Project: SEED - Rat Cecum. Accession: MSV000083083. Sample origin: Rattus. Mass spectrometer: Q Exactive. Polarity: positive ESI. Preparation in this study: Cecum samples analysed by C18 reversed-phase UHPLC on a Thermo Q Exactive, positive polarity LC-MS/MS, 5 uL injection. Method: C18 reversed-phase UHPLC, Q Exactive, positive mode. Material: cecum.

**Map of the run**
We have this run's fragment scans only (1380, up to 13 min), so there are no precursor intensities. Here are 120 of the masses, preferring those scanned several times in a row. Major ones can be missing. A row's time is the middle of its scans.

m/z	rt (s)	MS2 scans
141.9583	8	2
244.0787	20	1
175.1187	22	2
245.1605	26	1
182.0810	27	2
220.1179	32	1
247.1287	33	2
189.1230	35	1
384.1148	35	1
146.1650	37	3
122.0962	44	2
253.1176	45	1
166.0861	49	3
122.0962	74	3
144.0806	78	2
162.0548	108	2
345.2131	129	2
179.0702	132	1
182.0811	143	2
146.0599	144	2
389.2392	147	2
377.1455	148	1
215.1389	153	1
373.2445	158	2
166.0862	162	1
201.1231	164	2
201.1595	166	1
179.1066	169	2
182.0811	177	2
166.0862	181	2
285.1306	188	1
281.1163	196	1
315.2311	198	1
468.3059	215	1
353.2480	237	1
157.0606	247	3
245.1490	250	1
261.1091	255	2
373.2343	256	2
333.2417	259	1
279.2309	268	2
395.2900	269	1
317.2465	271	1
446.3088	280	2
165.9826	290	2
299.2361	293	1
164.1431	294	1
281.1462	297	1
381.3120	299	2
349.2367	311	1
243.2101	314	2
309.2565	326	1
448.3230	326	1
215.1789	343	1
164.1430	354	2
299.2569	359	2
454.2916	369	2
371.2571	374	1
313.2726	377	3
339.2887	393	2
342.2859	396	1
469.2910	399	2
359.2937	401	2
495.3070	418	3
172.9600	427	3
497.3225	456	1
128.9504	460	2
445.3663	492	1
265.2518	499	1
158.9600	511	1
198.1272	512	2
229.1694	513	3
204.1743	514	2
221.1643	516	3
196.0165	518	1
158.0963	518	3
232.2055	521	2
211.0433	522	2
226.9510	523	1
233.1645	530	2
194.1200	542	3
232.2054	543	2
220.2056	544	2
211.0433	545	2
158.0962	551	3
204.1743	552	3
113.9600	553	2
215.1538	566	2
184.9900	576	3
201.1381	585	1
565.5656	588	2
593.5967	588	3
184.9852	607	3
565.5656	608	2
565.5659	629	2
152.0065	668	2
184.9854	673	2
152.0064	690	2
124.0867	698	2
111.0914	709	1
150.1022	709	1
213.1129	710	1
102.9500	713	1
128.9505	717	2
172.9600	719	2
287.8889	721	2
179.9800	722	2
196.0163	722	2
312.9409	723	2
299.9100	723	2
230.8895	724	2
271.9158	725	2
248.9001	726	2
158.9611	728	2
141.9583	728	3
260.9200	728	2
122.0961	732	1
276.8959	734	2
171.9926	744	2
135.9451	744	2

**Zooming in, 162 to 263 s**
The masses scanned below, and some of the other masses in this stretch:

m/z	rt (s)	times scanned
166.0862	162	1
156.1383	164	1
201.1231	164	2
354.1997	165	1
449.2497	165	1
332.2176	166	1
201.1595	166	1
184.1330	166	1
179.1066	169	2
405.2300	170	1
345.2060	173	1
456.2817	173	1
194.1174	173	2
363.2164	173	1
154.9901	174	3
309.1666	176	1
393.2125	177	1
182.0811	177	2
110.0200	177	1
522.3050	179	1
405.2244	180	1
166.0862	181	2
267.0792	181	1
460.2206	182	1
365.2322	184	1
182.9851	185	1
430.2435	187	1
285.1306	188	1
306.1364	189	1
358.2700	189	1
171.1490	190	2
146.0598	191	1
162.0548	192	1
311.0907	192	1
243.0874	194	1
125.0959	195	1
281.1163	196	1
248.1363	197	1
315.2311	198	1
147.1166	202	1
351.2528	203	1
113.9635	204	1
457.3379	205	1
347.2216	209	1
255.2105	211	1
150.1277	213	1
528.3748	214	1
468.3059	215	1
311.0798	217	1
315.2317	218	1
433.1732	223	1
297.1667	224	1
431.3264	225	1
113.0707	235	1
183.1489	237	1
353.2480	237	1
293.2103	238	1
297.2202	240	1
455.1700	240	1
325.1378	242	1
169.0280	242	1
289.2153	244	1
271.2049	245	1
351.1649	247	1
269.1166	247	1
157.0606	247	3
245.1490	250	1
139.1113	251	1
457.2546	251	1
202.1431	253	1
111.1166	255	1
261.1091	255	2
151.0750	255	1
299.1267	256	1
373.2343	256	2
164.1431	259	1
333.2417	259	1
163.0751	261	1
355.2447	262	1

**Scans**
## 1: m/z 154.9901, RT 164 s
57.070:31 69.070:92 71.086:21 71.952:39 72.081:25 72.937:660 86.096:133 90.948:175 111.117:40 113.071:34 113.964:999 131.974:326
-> Likely inorganic or metal-containing ion.

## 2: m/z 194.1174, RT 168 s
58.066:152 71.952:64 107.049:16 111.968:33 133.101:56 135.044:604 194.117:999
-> [M]+ of C11H16NO2; best candidate, uncertain: (4-carboxyphenyl)methyl-trimethylazanium, C[N+](C)(C)Cc1ccc(C(=O)O)cc1.
Candidates for C11H16NO2 [M]+, with the chance of each:
0.57 (4-carboxyphenyl)methyl-trimethylazanium, C[N+](C)(C)Cc1ccc(C(=O)O)cc1
0.06 (3-carboxyphenyl)methyl-trimethylazanium, C[N+](C)(C)Cc1cccc(C(=O)O)c1
0.37 not listed
Fragment ions:
58.066 C3H8N+
133.101 C10H13+ (CH3NO2 lost)
135.044 C8H7O2+ (C3H9N lost)
194.117 C11H16NO2+ (precursor)

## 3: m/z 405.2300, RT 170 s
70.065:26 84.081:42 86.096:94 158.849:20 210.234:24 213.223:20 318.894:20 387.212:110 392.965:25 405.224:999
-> By mass alone: 86.096 C5H12N+, 84.081 C5H10N+, 70.065 C4H8N+.

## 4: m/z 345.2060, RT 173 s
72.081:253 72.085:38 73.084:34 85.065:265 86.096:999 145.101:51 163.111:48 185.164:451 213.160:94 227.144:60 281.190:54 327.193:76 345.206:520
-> By mass alone: 145.101 C11H13+, 86.096 C5H12N+, 85.065 C5H9O+, 72.081 C4H10N+.

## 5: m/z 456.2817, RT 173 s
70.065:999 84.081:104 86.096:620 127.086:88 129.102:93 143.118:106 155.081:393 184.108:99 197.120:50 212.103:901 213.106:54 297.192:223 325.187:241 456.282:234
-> C21H38N5O6+; most likely C21H37N5O6 as [M+H]+. No structure assigned. Class: Polypeptides.
Fragment ions:
70.065 C4H8N+
84.081 C5H10N+
86.096 C5H12N+
127.086 C6H11N2O+
129.102 C6H13N2O+
143.118 C7H15N2O+
155.081 C7H11N2O2+
184.108 C8H14N3O2+
212.103 C9H14N3O3+
297.192 C14H25N4O3+
325.187 C15H25N4O4+
456.282 C21H38N5O6+ (precursor)

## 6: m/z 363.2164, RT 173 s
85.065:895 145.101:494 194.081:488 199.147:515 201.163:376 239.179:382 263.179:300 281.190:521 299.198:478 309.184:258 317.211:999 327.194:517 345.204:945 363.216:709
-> Precursor loses CH2O2 to 317.211, 3 H2O to 309.184, C6H10O5 to 201.163. By mass alone: 145.101 C11H13+, 85.065 C5H9O+.

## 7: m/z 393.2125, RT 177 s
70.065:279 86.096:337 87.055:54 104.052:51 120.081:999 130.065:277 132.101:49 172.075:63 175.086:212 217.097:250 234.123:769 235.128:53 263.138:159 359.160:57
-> Tentatively Asn-Phe-Leu, CC(C)CC(NC(=O)C(Cc1ccccc1)NC(=O)C(N)CC(N)=O)C(=O)O or a related isomer (C19H28N4O5, [M+H]+). Class: Polypeptides.
Candidates for C19H28N4O5 [M+H]+, with the chance of each:
0.32 Asn-Phe-Leu, CC(C)CC(NC(=O)C(Cc1ccccc1)NC(=O)C(N)CC(N)=O)C(=O)O
0.09 Asn-Phe-Ile, CCC(C)C(NC(=O)C(Cc1ccccc1)NC(=O)C(N)CC(N)=O)C(=O)O
0.59 not listed
Fragment ions:
70.065 C4H8N+
86.096 C5H12N+
87.055 C3H7N2O+
120.081 C8H10N+
130.065 C9H8N+
132.101 C6H14NO2+
172.075 C11H10NO+
175.086 C10H11N2O+
217.097 C12H13N2O2+
234.123 C12H16N3O2+
263.138 C14H19N2O3+

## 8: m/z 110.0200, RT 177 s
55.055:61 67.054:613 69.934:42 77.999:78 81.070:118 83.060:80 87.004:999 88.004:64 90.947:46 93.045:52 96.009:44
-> Likely inorganic or metal-containing ion. A better scan would help confirm this.

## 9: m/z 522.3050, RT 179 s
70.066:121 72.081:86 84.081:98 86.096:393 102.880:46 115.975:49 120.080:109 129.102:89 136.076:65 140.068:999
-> By mass alone: 136.076 C8H10NO+, 129.102 C6H13N2O+, 120.080 C8H10N+, 86.096 C5H12N+, 84.081 C5H10N+, 72.081 C4H10N+, 70.066 C4H8N+.

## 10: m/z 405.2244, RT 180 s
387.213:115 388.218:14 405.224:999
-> C21H34NaO6+; most likely C21H34O6 as [M+Na]+. No structure assigned. A better scan would help confirm this.
Candidates for C21H34O6 [M+Na]+, with the chance of each:
0.14 Sarcostin, CC(O)C1(O)CCC2(O)C3(O)CC=C4CC(O)CCC4(C)C3CC(O)C12C
0.03 CC(O)C1(O)CCC2(O)C3CC=C4CC(O)CCC4(C)C3C(O)C2(O)C1C
0.83 not listed
Fragment ions:
387.213 C21H32NaO5+ (H2O lost)
405.224 C21H34NaO6+ (precursor)

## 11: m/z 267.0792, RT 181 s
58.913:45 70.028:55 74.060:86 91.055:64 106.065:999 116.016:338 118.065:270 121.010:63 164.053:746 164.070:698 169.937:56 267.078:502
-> C12H15N2O3S+; most likely C12H14N2O3S as [M+H]+. No structure assigned. Class: Carboxylic acids and derivatives.
Candidates for C12H14N2O3S [M+H]+, with the chance of each:
0.20 O=C(O)CNC(=O)C1CSC(c2ccccc2)N1 (in silico)
0.04 (2-aminoacetyl) 2-phenyl-1,3-thiazolidine-4-carboxylate, NCC(=O)OC(=O)C1CSC(c2ccccc2)N1
0.76 not listed
Fragment ions:
70.028 C3H4NO+
74.060 C3H8NO+
91.055 C7H7+
106.065 C7H8N+
116.016 C4H6NOS+
118.065 C8H8N+
121.010 C7H5S+
164.053 C9H10NS+
164.070 C9H10NO2+
267.078 C12H15N2O3S+ (precursor)

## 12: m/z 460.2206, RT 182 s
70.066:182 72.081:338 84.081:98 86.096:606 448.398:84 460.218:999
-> Best ion formula, uncertain: C25H31N3NaO4+. A better scan would help confirm this.
Candidates for C25H31N3O4 [M+Na]+, with the chance of each:
0.09 Dicoumaroyl Spermidine, O=C(C=Cc1ccc(O)cc1)NCCCCNCCCNC(=O)C=Cc1ccc(O)cc1
0.08 O=C1CC(c2ccc(O)cc2)NCCCN(C(=O)C=Cc2ccc(O)cc2)CCCCN1
0.05 Lunarine, O=C1CCC23C=CC(=O)NCCCCNCCCNC(=O)C=Cc4ccc(c2c4)OC3C1
0.78 not listed
Fragment ions:
70.066 C4H8N+
72.081 C4H10N+
84.081 C5H10N+
86.096 C5H12N+
460.218 C25H31N3NaO4+ (precursor)

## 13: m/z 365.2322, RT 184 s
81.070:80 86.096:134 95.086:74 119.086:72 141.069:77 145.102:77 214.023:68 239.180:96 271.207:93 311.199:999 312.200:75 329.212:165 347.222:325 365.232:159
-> Candidate ion formulas, none certain: C22H29N4O+, score 0.27. Precursor loses H2O to 347.222, 2 H2O to 329.212. By mass alone: 141.069 C11H9+, 119.086 C9H11+, 95.086 C7H11+, 86.096 C5H12N+, 81.070 C6H9+.

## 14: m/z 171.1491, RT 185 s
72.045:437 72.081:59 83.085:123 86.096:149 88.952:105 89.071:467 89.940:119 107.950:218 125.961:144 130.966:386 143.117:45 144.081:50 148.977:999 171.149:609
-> Best ion formula, uncertain: C9H19N2O+. Much of the strong signal is not assigned to this ion.

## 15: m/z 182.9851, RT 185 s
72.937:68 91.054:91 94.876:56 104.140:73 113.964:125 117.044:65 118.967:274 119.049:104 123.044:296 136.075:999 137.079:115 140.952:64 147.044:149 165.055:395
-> Likely inorganic or metal-containing ion. A better scan would help confirm this.

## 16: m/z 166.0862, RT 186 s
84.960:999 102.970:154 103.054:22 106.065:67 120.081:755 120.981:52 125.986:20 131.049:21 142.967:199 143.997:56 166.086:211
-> Composition C9H12NO2+; not identified further. Much of the strong signal is not assigned to this ion.

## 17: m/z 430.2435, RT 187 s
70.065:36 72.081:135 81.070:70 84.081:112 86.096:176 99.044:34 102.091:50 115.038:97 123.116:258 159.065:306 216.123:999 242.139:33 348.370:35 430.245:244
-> Best ion formula, uncertain: C21H36NO8+.
Candidates for C21H35NO8 [M+H]+, with the chance of each:
0.14 CC1(C)CC(OC(=O)CCCC(=O)O)CC(C)(C)N1CCOC(=O)CCCC(=O)O (in silico)
0.86 not listed
Fragment ions:
72.081 C4H10N+
81.070 C6H9+
84.081 C5H10N+
86.096 C5H12N+
102.091 C5H12NO+
115.038 C5H7O3+
123.116 C9H15+
159.065 C7H11O4+
216.123 C10H18NO4+
430.245 C21H36NO8+ (precursor)

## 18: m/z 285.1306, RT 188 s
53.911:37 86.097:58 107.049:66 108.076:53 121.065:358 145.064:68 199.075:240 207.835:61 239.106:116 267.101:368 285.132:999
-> Probably not a sample metabolite as such: calcium adduct ion, CaC12H25N2OS+.

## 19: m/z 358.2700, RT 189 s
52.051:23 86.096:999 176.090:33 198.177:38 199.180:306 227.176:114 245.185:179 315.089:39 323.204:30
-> C18H36N3O4+; most likely C18H35N3O4 as [M+H]+. No structure assigned.
Candidates for C18H35N3O4 [M+H]+, with the chance of each:
0.15 Leu-leu-leu, CC(C)CC(N)C(=O)NC(CC(C)C)C(=O)NC(CC(C)C)C(=O)O
0.04 Ile-Ile-Ile, CCC(C)C(N)C(=O)NC(C(=O)NC(C(=O)O)C(C)CC)C(C)CC
0.81 not listed
Fragment ions:
86.096 C5H12N+
199.180 C11H23N2O+
245.185 C12H25N2O3+

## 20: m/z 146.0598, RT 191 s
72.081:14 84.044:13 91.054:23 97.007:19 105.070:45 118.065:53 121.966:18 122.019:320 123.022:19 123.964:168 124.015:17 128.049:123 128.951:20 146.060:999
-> Composition C9H8NO+; not identified further.

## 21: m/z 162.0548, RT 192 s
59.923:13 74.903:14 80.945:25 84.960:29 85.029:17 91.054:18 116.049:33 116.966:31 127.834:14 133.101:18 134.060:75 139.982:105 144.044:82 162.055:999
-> C9H8NO2+; most likely C9H7NO2 as [M+H]+. No structure assigned.

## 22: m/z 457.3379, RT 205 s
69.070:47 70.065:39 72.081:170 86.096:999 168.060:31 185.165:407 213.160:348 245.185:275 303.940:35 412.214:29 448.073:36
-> C23H45N4O5+; most likely C23H44N4O5 as [M+H]+. No structure assigned.
Fragment ions:
69.070 C5H9+
72.081 C4H10N+
86.096 C5H12N+
185.165 C10H21N2O+
213.160 C11H21N2O2+
245.185 C12H25N2O3+

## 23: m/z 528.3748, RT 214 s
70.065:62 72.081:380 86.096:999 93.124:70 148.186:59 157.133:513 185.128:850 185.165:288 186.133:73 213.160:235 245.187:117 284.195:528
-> Composition C26H50N5O6+; not identified further. Class: Carboxylic acids and derivatives.
Fragment ions:
70.065 C4H8N+
72.081 C4H10N+
86.096 C5H12N+
157.133 C8H17N2O+
185.128 C9H17N2O2+
185.165 C10H21N2O+
213.160 C11H21N2O2+

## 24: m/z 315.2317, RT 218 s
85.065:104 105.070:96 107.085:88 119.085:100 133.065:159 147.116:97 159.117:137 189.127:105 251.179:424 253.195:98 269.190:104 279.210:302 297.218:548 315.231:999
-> Composition C21H31O2+; not identified further. Class: Steroids and steroid derivatives.
Candidates, with the chance of each:
0.23 7-Dehydropregnenolone, CC(=O)C1CCC2C3=CC=C4CC(O)CCC4(C)C3CCC12C as [M+H]+
0.14 Alfaxalone, CC(=O)C1CCC2C3CCC4CC(O)CCC4(C)C3C(=O)CC12C as [M+H-H2O]+
0.03 7alpha-hydroxypregnenolone, CC(=O)C1CCC2C3C(O)C=C4CC(O)CCC4(C)C3CCC12C as [M+H-H2O]+
0.60 not listed
Fragment ions:
85.065 C5H9O+
105.070 C8H9+
107.085 C8H11+
119.085 C9H11+
133.065 C9H9O+
147.116 C11H15+
159.117 C12H15+
189.127 C13H17O+
251.179 C19H23+
253.195 C19H25+ (C2H6O2 lost)
269.190 C19H25O+ (C2H6O lost)
279.210 C21H27+ (2 H2O lost)
315.231 C21H31O2+ (precursor)

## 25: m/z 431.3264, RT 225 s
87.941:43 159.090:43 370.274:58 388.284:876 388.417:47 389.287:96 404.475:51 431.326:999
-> Candidate ion formulas, none certain: C26H43N2O3+, score 0.36.

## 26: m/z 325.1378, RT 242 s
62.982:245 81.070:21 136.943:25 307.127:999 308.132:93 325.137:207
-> Candidate ion formulas, none certain: C15H21N2O6+, score 0.75. The first would be C15H20N2O6 as [M+H]+. Precursor loses H2O to 307.127.

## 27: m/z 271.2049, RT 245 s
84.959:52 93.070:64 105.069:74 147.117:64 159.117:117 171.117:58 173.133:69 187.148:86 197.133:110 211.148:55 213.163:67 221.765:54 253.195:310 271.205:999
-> [M+H-H2O]+ of C19H28O2; best candidate, uncertain: androstanedione, CC12CCC3C(CCC4CC(=O)CCC43C)C1CCC2=O. Class: Steroids and steroid derivatives.
Candidates, with the chance of each:
0.60 androstanedione, CC12CCC3C(CCC4CC(=O)CCC43C)C1CCC2=O as [M+H-H2O]+
0.09 CC1=CC2=CCC3C(CCC4(C)C(=O)CCC34)C2CC1 as [M+H]+
0.08 CC12CCC3C(=CC=C4CCCCC43C)C1CCC2=O as [M+H]+
0.04 CC12CCC3C(CCC4CC(=O)CCC43C)C1CC(=O)C2 as [M+H-H2O]+
0.19 not listed
Fragment ions:
93.070 C7H9+
105.069 C8H9+
147.117 C11H15+
159.117 C12H15+
171.117 C13H15+
173.133 C13H17+ (C6H10O lost)
187.148 C14H19+ (C5H8O lost)
211.148 C16H19+ (C3H8O lost)
213.163 C16H21+ (C3H6O lost)
253.195 C19H25+ (H2O lost)
271.205 C19H27O+ (precursor)

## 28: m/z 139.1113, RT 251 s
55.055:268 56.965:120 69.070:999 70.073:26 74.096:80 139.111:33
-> Composition C9H15O+; not identified further.
Fragment ions:
55.055 C4H7+ (C5H8O lost)
69.070 C5H9+ (C4H6O lost)
139.111 C9H15O+ (precursor)

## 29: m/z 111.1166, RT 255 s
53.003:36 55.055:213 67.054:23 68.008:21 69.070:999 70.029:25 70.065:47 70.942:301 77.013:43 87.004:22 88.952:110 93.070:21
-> Composition C8H15+; not identified further.
Fragment ions:
55.055 C4H7+ (C4H8 lost)
69.070 C5H9+ (C3H6 lost)

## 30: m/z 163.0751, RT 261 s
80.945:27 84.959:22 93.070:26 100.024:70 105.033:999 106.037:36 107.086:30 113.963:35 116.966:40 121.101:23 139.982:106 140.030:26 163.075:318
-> Composition C10H11O2+; not identified further.
Candidates, with the chance of each:
0.05 3-hydroxypropyl benzoate, O=C(OCCCO)c1ccccc1 as [M+H-H2O]+
0.05 Benzoylacetone, CC(=O)CC(=O)c1ccccc1 as [M+H]+
0.04 Allyl benzoate, C=CCOC(=O)c1ccccc1 as [M+H]+
0.86 not listed
Fragment ions:
105.033 C7H5O+ (C3H6O lost)
163.075 C10H11O2+ (precursor)

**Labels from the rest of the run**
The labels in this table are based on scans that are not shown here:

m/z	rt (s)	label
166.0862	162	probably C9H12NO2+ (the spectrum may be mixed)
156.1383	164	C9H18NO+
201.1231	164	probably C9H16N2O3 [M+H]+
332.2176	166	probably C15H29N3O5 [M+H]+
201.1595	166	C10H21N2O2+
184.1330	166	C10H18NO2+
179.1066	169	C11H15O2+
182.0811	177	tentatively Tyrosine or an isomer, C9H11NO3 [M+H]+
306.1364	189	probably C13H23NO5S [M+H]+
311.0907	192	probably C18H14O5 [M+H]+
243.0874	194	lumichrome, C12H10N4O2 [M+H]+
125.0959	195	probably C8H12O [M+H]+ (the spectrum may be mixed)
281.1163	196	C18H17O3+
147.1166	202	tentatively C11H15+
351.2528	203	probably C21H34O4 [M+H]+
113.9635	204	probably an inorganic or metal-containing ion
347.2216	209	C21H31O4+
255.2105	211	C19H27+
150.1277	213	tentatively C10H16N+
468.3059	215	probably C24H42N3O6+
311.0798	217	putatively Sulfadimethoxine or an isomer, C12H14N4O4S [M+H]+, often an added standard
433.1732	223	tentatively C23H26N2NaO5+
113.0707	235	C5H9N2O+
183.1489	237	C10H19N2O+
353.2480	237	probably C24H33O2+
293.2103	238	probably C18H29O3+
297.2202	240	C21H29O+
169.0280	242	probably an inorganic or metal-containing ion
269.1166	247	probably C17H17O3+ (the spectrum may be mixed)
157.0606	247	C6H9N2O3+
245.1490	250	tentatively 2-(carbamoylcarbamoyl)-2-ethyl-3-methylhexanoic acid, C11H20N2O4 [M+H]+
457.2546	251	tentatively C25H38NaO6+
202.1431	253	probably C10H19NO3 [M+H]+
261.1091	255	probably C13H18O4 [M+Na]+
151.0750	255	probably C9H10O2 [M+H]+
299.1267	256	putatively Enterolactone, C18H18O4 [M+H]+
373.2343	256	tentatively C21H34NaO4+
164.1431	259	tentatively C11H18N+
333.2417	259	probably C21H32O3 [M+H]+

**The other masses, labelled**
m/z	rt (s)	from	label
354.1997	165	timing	probably [M+Na]+ of the molecule that gives 332.2176 (C15H29N3O5)
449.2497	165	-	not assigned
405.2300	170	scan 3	not assigned
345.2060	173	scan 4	not assigned
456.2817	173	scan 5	probably C21H37N5O6 [M+H]+
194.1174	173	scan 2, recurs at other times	tentatively (4-carboxyphenyl)methyl-trimethylazanium, C11H16NO2 [M]+, usually a lab contaminant (perhaps background, or a peak's tail)
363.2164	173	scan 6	not assigned
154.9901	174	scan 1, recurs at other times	probably an inorganic or metal-containing ion (perhaps background, or a peak's tail)
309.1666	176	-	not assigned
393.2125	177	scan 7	tentatively Asn-Phe-Leu or an isomer, C19H28N4O5 [M+H]+
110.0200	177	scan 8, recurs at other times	probably an inorganic or metal-containing ion (perhaps background, or a peak's tail)
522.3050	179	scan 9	not assigned
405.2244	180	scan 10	probably C21H34O6 [M+Na]+
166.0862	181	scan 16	probably C9H12NO2+ (the spectrum may be mixed)
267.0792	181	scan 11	probably C12H14N2O3S [M+H]+
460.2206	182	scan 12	tentatively C25H31N3NaO4+
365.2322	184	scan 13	not assigned
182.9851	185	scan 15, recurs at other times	probably an inorganic or metal-containing ion (perhaps background, or a peak's tail)
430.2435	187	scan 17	tentatively C21H36NO8+
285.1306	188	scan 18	probably a calcium adduct ion
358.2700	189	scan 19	probably C18H35N3O4 [M+H]+
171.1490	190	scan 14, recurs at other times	tentatively C9H19N2O+ (the spectrum may be mixed) (perhaps background, or a peak's tail)
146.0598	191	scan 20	probably C9H8NO+
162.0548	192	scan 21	probably C9H7NO2 [M+H]+
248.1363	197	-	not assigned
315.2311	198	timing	probably [M+H-2H2O]+ of the molecule that gives 351.2528 (C21H34O4)
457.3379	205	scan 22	probably C23H44N4O5 [M+H]+
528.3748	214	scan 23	C26H50N5O6+
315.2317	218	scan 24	C21H31O2+
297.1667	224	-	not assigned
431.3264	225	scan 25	not assigned
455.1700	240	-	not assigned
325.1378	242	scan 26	not assigned
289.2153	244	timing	probably [M+H]+ of the molecule that gives 271.2049 (tentatively androstanedione)
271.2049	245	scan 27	tentatively androstanedione, C19H28O2 [M+H-H2O]+
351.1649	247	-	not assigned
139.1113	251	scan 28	C9H15O+
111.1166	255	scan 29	C8H15+
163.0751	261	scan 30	C10H11O2+
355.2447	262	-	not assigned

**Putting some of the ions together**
- At 166 s, 2 masses probably come from one molecule, C15H29N3O5: 332.2176 [M+H]+ and 354.1997 [M+Na]+.
- At 203 s, 2 masses probably come from one molecule, C21H34O4: 351.2528 [M+H]+ and 315.2311 [M+H-2H2O]+.
- At 245 s, 2 masses probably come from one molecule, tentatively androstanedione (C19H28O2): 271.2049 [M+H-H2O]+ and 289.2153 [M+H]+.